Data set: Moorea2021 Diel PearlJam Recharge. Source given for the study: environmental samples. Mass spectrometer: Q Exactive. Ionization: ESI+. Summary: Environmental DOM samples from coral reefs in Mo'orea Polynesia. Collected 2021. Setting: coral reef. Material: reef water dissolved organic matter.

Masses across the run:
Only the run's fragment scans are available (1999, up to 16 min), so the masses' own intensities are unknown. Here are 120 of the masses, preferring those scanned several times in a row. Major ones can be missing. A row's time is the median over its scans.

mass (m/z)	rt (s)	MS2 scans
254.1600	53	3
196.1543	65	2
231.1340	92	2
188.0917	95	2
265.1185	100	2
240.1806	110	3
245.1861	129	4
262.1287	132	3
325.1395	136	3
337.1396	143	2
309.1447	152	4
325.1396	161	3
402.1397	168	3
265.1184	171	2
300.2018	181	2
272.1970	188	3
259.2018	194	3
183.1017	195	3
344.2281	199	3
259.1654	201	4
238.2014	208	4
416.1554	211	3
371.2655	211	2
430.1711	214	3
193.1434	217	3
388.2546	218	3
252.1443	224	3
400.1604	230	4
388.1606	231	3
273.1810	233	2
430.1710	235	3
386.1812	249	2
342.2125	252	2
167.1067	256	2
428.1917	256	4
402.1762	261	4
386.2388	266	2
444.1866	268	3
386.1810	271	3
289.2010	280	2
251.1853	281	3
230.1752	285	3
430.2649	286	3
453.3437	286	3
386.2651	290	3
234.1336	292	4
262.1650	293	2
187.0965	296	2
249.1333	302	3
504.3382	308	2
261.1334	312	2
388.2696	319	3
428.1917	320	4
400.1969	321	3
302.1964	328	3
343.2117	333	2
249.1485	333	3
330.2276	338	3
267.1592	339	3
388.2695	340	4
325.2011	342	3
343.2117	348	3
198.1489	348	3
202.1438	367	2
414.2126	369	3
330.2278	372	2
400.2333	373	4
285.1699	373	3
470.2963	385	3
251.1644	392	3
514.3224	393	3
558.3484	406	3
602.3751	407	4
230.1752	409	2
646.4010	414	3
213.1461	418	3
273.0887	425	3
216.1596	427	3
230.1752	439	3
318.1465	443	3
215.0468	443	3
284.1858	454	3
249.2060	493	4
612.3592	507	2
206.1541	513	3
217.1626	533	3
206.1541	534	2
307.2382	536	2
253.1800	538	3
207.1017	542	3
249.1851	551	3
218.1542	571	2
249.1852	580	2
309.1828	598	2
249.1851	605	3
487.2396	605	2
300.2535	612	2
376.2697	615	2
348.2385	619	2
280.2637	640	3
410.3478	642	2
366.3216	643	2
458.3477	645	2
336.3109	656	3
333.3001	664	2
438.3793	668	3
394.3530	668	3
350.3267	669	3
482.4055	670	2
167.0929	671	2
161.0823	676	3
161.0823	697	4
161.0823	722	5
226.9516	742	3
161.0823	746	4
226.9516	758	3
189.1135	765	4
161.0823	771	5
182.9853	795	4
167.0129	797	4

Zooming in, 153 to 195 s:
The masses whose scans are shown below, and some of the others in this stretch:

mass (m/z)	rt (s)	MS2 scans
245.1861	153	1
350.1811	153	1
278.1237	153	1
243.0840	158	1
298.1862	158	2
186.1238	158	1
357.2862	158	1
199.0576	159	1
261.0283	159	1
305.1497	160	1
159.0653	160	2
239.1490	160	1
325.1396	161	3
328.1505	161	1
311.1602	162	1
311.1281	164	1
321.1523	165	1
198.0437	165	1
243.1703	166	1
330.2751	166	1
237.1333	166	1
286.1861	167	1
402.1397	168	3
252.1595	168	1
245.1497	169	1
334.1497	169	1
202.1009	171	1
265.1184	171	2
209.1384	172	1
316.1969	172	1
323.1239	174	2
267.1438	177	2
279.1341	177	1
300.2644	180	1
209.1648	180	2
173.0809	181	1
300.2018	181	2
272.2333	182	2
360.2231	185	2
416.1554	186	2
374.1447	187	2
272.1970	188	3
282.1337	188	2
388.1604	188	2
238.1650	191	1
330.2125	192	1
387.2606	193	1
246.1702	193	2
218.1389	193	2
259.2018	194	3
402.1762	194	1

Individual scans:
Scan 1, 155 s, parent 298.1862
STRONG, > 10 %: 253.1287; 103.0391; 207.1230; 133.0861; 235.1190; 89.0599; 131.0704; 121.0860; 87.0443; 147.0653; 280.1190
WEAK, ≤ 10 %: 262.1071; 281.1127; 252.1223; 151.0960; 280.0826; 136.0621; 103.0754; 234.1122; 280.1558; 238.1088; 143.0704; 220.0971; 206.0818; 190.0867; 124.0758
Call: Ion C12H28NO7+, likely [M+NH4]+ of C12H24O7; structure open. (p = 0.80).
Annotated peaks: 87.0443 C4H7O2+; 89.0599 C4H9O2+; 103.0391 C4H7O3+; 103.0754 C5H11O2+ loss of C7H17NO5; 121.0860 C5H13O3+ loss of C7H15NO4; 131.0704 C6H11O3+; 133.0861 C6H13O3+ loss of C6H15NO4; 147.0653 C6H11O4+; 151.0960 C6H15O4+ loss of C6H13NO3; 207.1230 C9H19O5+ loss of C3H9NO2; 253.1287 C10H21O7+ loss of C2H7N
Ranked candidates for C12H24O7 [M+NH4]+: CCOC(=O)COCCOCCOCCOCCO: 26%; something else: 74%

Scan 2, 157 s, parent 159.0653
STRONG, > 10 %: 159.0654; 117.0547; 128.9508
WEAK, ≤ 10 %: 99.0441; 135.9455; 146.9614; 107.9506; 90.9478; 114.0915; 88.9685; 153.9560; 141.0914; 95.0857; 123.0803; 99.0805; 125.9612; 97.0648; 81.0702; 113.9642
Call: Ion C7H11O4+, likely [M+H]+ of C7H10O4; structure open.

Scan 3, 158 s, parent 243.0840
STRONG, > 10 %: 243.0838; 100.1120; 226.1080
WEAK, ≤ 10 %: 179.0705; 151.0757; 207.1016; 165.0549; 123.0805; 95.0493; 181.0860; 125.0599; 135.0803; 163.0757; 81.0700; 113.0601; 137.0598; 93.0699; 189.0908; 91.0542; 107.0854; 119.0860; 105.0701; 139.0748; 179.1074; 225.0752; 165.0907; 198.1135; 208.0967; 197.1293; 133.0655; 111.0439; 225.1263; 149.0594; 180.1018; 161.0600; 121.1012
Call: The ion is C9H16NaO6+. Another ion of the same compound would help confirm this.

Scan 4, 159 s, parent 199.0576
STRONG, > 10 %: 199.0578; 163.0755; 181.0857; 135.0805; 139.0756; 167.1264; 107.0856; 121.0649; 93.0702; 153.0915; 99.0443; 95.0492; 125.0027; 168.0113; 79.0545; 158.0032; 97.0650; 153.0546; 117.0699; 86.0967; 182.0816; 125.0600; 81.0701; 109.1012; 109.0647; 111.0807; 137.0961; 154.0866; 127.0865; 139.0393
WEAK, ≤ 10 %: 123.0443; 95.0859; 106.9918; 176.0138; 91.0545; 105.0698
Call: Fragments with one fitting formula: 99.0443 C5H7O2+, 97.0650 C6H9O+.

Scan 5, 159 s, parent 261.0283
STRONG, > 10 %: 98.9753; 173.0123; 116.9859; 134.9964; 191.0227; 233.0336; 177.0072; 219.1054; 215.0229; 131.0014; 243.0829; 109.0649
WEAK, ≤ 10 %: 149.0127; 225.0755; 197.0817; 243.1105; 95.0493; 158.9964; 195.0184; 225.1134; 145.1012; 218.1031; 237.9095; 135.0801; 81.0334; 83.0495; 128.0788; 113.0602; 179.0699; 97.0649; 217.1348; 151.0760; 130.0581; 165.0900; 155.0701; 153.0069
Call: Likely calcium adduct ion: CaC8H13O7+. (p = 0.82)

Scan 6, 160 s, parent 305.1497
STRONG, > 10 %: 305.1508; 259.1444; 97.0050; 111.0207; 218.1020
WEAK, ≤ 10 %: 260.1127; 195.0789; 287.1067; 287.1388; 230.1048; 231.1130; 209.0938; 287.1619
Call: Ion formula probably C16H21N2O4+. This scan alone may not settle the call. (p = 0.88).
Annotated peaks: 259.1444 C15H19N2O2+ loss of CH2O2; 287.1388 C16H19N2O3+ loss of H2O; 305.1508 C16H21N2O4+ (precursor)

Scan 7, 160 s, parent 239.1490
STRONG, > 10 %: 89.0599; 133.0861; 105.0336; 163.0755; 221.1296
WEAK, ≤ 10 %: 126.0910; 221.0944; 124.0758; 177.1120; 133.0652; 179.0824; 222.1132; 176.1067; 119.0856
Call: Tentatively pentaethylene glycol, OCCOCCOCCOCCOCCO or a related isomer (C10H22O6, [M+H]+). This scan alone may not settle the call. (p = 0.54).
Annotated peaks: 89.0599 C4H9O2+ loss of C6H14O4; 105.0336 C7H5O+; 133.0861 C6H13O3+ loss of C4H10O3; 177.1120 C8H17O4+ loss of C2H6O2
Ranked candidates for C10H22O6 [M+H]+: pentaethylene glycol, OCCOCCOCCOCCOCCO: 35%; something else: 65%

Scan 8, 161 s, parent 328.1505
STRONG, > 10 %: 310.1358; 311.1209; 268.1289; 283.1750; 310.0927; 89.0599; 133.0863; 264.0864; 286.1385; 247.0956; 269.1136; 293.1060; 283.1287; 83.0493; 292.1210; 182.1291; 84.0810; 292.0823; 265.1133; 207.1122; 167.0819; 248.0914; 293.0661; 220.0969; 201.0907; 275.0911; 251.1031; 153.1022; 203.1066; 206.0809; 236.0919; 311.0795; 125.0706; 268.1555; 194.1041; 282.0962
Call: Ion formula probably C14H22N3O6+. Another ion of the same compound would help confirm this. (p = 0.66).
Annotated peaks: 83.0493 C5H7O+; 84.0810 C5H10N+; 89.0599 C4H9O2+; 125.0706 C6H9N2O+; 133.0863 C6H13O3+ loss of C8H9N3O3; 153.1022 C8H13N2O+ loss of C6H9NO5; 167.0819 C8H11N2O2+ loss of C6H11NO4; 182.1291 C9H16N3O+ loss of C5H6O5; 201.0907 C13H13O2+; 203.1066 C13H15O2+ loss of CH7N3O4; 206.0809 C11H12NO3+ loss of C3H10N2O3; 207.1122 C11H15N2O2+ loss of C3H7NO4; 220.0969 C12H14NO3+ loss of C2H8N2O3; 236.0919 C12H14NO4+ loss of C2H8N2O2; 247.0956 C12H13N3O3+•; 248.0914 C13H14NO4+; 251.1031 C12H15N2O4+ loss of C2H7NO2; 264.0864 C13H14NO5+; 268.1289 C12H18N3O4+ loss of C2H4O2; 269.1136 C12H17N2O5+ loss of C2H5NO; 283.1287 C13H19N2O5+ loss of CH3NO

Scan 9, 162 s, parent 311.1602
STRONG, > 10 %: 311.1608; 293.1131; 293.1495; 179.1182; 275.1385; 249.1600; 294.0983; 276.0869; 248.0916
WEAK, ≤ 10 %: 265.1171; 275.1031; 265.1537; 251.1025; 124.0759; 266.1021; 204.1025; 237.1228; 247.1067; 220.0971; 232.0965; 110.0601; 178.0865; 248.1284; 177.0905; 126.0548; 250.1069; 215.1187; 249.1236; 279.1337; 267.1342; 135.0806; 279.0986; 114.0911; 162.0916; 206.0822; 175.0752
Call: Ion formula probably C15H23N2O5+. (p = 0.65).
Annotated peaks: 110.0601 C6H8NO+; 114.0911 C6H12NO+ loss of C9H11NO4; 124.0759 C7H10NO+ loss of C8H13NO4; 126.0548 C6H8NO2+ loss of C9H15NO3; 135.0806 C9H11O+ loss of C6H12N2O4; 162.0916 C10H12NO+ loss of C5H11NO4; 175.0752 C11H11O2+ loss of C4H12N2O3; 177.0905 C11H13O2+ loss of C4H10N2O3; 178.0865 C10H12NO2+ loss of C5H11NO3; 179.1182 C10H15N2O+ loss of C5H8O4; 204.1025 C12H14NO2+ loss of C3H9NO3; 206.0822 C11H12NO3+ loss of C4H11NO2; 215.1187 C13H15N2O+; 220.0971 C12H14NO3+ loss of C3H9NO2; 232.0965 C13H14NO3+; 237.1228 C12H17N2O3+ loss of C3H6O2; 248.0916 C13H14NO4+; 248.1284 C14H18NO3+ loss of CH5NO2; 249.1236 C13H17N2O3+ loss of C2H6O2; 249.1600 C14H21N2O2+ loss of CH2O3; 250.1069 C13H16NO4+ loss of C2H7NO; 251.1025 C12H15N2O4+ loss of C3H8O; 266.1021 C13H16NO5+ loss of C2H7N; 267.1342 C13H19N2O4+ loss of C2H4O; 275.1385 C15H19N2O3+ loss of 2 H2O; 279.1337 C14H19N2O4+ loss of CH4O; 293.1495 C15H21N2O4+ loss of H2O; 311.1608 C15H23N2O5+ (precursor)

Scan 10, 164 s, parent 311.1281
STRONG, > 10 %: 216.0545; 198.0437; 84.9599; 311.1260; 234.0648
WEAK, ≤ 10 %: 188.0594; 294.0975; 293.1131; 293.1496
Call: Ion formula probably C19H19O4+. This spectrum alone may not be enough to confirm it. Some main peaks are unassigned, so the spectrum may be mixed.

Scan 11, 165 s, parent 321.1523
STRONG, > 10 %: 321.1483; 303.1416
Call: Mass differences fit H2O to 303.1416. Ranked ion formulas (unconfirmed): C18H25O3S+, score 0.24; C12H26NaO8+, score 0.10.

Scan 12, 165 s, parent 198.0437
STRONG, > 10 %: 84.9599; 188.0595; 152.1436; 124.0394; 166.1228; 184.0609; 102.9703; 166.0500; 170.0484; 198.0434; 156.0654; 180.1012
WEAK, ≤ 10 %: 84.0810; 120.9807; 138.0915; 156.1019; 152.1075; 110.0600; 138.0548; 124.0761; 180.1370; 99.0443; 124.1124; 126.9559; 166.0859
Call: Likely calcium adduct ion: CaC7H12NO3+. (p = 0.66)

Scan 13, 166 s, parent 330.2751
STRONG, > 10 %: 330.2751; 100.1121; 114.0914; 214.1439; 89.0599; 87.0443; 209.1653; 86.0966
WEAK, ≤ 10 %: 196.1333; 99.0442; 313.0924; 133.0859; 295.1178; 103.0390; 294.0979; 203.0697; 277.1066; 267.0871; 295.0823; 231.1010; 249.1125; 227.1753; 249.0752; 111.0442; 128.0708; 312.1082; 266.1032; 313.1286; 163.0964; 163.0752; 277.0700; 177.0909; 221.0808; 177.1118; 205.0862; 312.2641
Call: Ion formula probably C17H36N3O3+. (p = 0.75).
Annotated peaks: 86.0966 C5H12N+; 87.0443 C4H7O2+; 99.0442 C5H7O2+; 100.1121 C6H14N+; 103.0390 C4H7O3+; 111.0442 C6H7O2+; 114.0914 C6H12NO+; 128.0708 C6H10NO2+; 163.0752 C10H11O2+; 177.0909 C11H13O2+; 214.1439 C11H20NO3+ loss of C6H16N2; 227.1753 C12H23N2O2+ loss of C5H13NO; 312.2641 C17H34N3O2+ loss of H2O; 330.2751 C17H36N3O3+ (precursor)

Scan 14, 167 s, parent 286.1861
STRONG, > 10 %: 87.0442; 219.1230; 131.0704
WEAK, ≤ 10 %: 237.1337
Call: Ion C11H28NO7+, likely [M+NH4]+ of C11H24O7; structure open. (p = 0.71).
Annotated peaks: 87.0442 C4H7O2+; 131.0704 C6H11O3+; 219.1230 C10H19O5+; 237.1337 C10H21O6+
Ranked candidates for C11H24O7 [M+NH4]+: COC(O)COCCOCCOCCOCCO: 15%; something else: 85%

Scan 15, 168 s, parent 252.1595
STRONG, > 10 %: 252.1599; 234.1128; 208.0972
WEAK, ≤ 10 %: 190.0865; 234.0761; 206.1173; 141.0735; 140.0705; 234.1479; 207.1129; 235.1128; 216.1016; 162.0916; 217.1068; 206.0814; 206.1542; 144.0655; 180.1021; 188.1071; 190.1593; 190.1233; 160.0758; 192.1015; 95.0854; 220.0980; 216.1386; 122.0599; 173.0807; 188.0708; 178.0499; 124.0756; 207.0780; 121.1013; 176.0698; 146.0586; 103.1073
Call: Ion formula probably C14H22NO3+. (p = 0.81).
Annotated peaks: 95.0854 C7H11+ loss of C7H11NO3; 121.1013 C9H13+ loss of C5H9NO3; 122.0599 C7H8NO+ loss of C7H14O2; 124.0756 C7H10NO+ loss of C7H12O2; 140.0705 C7H10NO2+ loss of C7H12O; 144.0655 C6H10NO3+ loss of C8H12; 162.0916 C10H12NO+ loss of C4H10O2; 180.1021 C10H14NO2+ loss of C4H8O; 188.1071 C12H14NO+; 190.0865 C11H12NO2+; 190.1233 C12H16NO+ loss of C2H6O2; 190.1593 C13H20N+ loss of CH2O3; 192.1015 C11H14NO2+ loss of C3H8O; 206.1173 C12H16NO2+ loss of C2H6O; 206.1542 C13H20NO+ loss of CH2O2; 208.0972 C11H14NO3+ loss of C3H8; 216.1386 C14H18NO+ loss of 2 H2O; 252.1599 C14H22NO3+ (precursor)

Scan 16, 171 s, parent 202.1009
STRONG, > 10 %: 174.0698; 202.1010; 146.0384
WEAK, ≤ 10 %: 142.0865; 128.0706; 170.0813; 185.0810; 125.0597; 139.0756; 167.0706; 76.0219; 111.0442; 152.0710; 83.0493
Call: Ion C8H16N3OS+, likely [M+H]+ of C8H15N3OS; structure open. This scan alone may not settle the call. (p = 0.76).
Annotated peaks: 146.0384 C4H8N3OS+ loss of C4H8; 174.0698 C6H12N3OS+ loss of C2H4; 202.1010 C8H16N3OS+ (precursor)

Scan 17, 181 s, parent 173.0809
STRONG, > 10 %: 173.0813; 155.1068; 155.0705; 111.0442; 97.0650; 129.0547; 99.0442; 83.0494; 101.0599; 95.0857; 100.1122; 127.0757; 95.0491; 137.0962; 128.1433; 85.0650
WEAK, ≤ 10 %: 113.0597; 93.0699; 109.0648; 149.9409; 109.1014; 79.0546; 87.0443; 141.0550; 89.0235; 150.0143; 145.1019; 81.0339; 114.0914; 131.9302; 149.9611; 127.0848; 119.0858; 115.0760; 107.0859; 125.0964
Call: The ion is C8H13O4+. (p = 0.98).
Annotated peaks: 79.0546 C6H7+ loss of C2H6O4; 81.0339 C5H5O+ loss of C3H8O3; 83.0494 C5H7O+ loss of C3H6O3; 85.0650 C5H9O+ loss of C3H4O3; 87.0443 C4H7O2+ loss of C4H6O2; 89.0235 C3H5O3+ loss of C5H8O; 93.0699 C7H9+ loss of CH4O4; 95.0491 C6H7O+ loss of C2H6O3; 95.0857 C7H11+ loss of CH2O4; 97.0650 C6H9O+ loss of C2H4O3; 99.0442 C5H7O2+ loss of C3H6O2; 101.0599 C5H9O2+ loss of C3H4O2; 109.0648 C7H9O+ loss of CH2O2 + H2O; 111.0442 C6H7O2+ loss of C2H6O2; 113.0597 C6H9O2+ loss of C2H4O2; 115.0760 C6H11O2+ loss of C2H2O2; 127.0757 C7H11O2+ loss of CH2O2; 129.0547 C6H9O3+ loss of C2H4O; 141.0550 C7H9O3+ loss of CH4O; 155.0705 C8H11O3+ loss of H2O; 173.0813 C8H13O4+ (precursor)

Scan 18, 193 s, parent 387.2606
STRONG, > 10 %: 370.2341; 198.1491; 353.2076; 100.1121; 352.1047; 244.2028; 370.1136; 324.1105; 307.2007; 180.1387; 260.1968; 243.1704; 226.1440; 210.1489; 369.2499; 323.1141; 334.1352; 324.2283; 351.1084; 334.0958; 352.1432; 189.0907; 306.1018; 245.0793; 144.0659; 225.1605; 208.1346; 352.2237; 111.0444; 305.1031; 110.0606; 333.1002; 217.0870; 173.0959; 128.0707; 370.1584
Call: Ion C18H35N4O5+, likely [M+H]+ of C18H34N4O5; structure open. (p = 0.84).
Annotated peaks: 100.1121 C6H14N+; 110.0606 C6H8NO+; 111.0444 C6H7O2+; 128.0707 C6H10NO2+; 144.0659 C6H10NO3+; 173.0959 C12H13O+; 180.1387 C11H18NO+; 189.0907 C12H13O2+; 198.1491 C11H20NO2+ loss of C7H15N3O3; 210.1489 C12H20NO2+ loss of C6H15N3O3; 225.1605 C12H21N2O2+ loss of C6H14N2O3; 226.1440 C12H20NO3+ loss of C6H15N3O2; 243.1704 C12H23N2O3+ loss of C6H12N2O2; 244.2028 C12H26N3O2+ loss of C6H9NO3; 260.1968 C12H26N3O3+ loss of C6H9NO2; 324.2283 C17H30N3O3+ loss of CH5NO2; 352.2237 C18H30N3O4+ loss of H2O + NH3; 369.2499 C18H33N4O4+ loss of H2O; 370.2341 C18H32N3O5+ loss of NH3

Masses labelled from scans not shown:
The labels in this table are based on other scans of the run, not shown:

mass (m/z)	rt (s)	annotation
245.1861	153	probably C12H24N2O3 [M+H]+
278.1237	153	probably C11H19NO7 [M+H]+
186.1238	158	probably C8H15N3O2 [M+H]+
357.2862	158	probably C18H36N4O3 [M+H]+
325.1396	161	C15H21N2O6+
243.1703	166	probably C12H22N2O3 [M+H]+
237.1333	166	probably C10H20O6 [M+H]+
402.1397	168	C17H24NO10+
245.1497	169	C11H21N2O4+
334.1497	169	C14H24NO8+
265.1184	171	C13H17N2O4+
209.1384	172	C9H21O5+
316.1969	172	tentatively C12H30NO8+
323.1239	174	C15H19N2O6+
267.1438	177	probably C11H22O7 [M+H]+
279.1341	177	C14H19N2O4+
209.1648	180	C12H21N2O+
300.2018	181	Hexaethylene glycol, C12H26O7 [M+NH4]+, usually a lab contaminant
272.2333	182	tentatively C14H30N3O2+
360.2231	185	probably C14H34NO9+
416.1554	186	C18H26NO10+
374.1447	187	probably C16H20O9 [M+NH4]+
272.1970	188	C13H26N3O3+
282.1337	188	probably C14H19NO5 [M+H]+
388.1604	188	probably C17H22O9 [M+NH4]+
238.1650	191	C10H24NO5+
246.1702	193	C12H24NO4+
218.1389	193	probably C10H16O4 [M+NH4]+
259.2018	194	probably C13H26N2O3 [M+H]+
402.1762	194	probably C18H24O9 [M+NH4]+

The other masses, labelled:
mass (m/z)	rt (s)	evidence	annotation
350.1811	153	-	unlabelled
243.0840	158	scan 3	probably C9H16NaO6+
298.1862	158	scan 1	probably C12H24O7 [M+NH4]+
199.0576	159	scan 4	unlabelled
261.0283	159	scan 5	probably a calcium adduct ion
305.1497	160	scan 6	tentatively C16H21N2O4+
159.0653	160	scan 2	probably C7H10O4 [M+H]+
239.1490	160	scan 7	tentatively pentaethylene glycol or an isomer, C10H22O6 [M+H]+, usually a lab contaminant
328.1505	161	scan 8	tentatively C14H22N3O6+
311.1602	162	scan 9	tentatively C15H23N2O5+
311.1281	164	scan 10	tentatively C19H19O4+ (the spectrum may be mixed)
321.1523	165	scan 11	unlabelled
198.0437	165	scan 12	probably a calcium adduct ion
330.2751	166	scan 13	tentatively C17H36N3O3+
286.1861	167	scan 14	probably C11H24O7 [M+NH4]+
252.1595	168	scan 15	tentatively C14H22NO3+
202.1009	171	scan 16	probably C8H15N3OS [M+H]+
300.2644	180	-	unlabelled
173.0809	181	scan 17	C8H13O4+
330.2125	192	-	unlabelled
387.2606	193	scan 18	probably C18H34N4O5 [M+H]+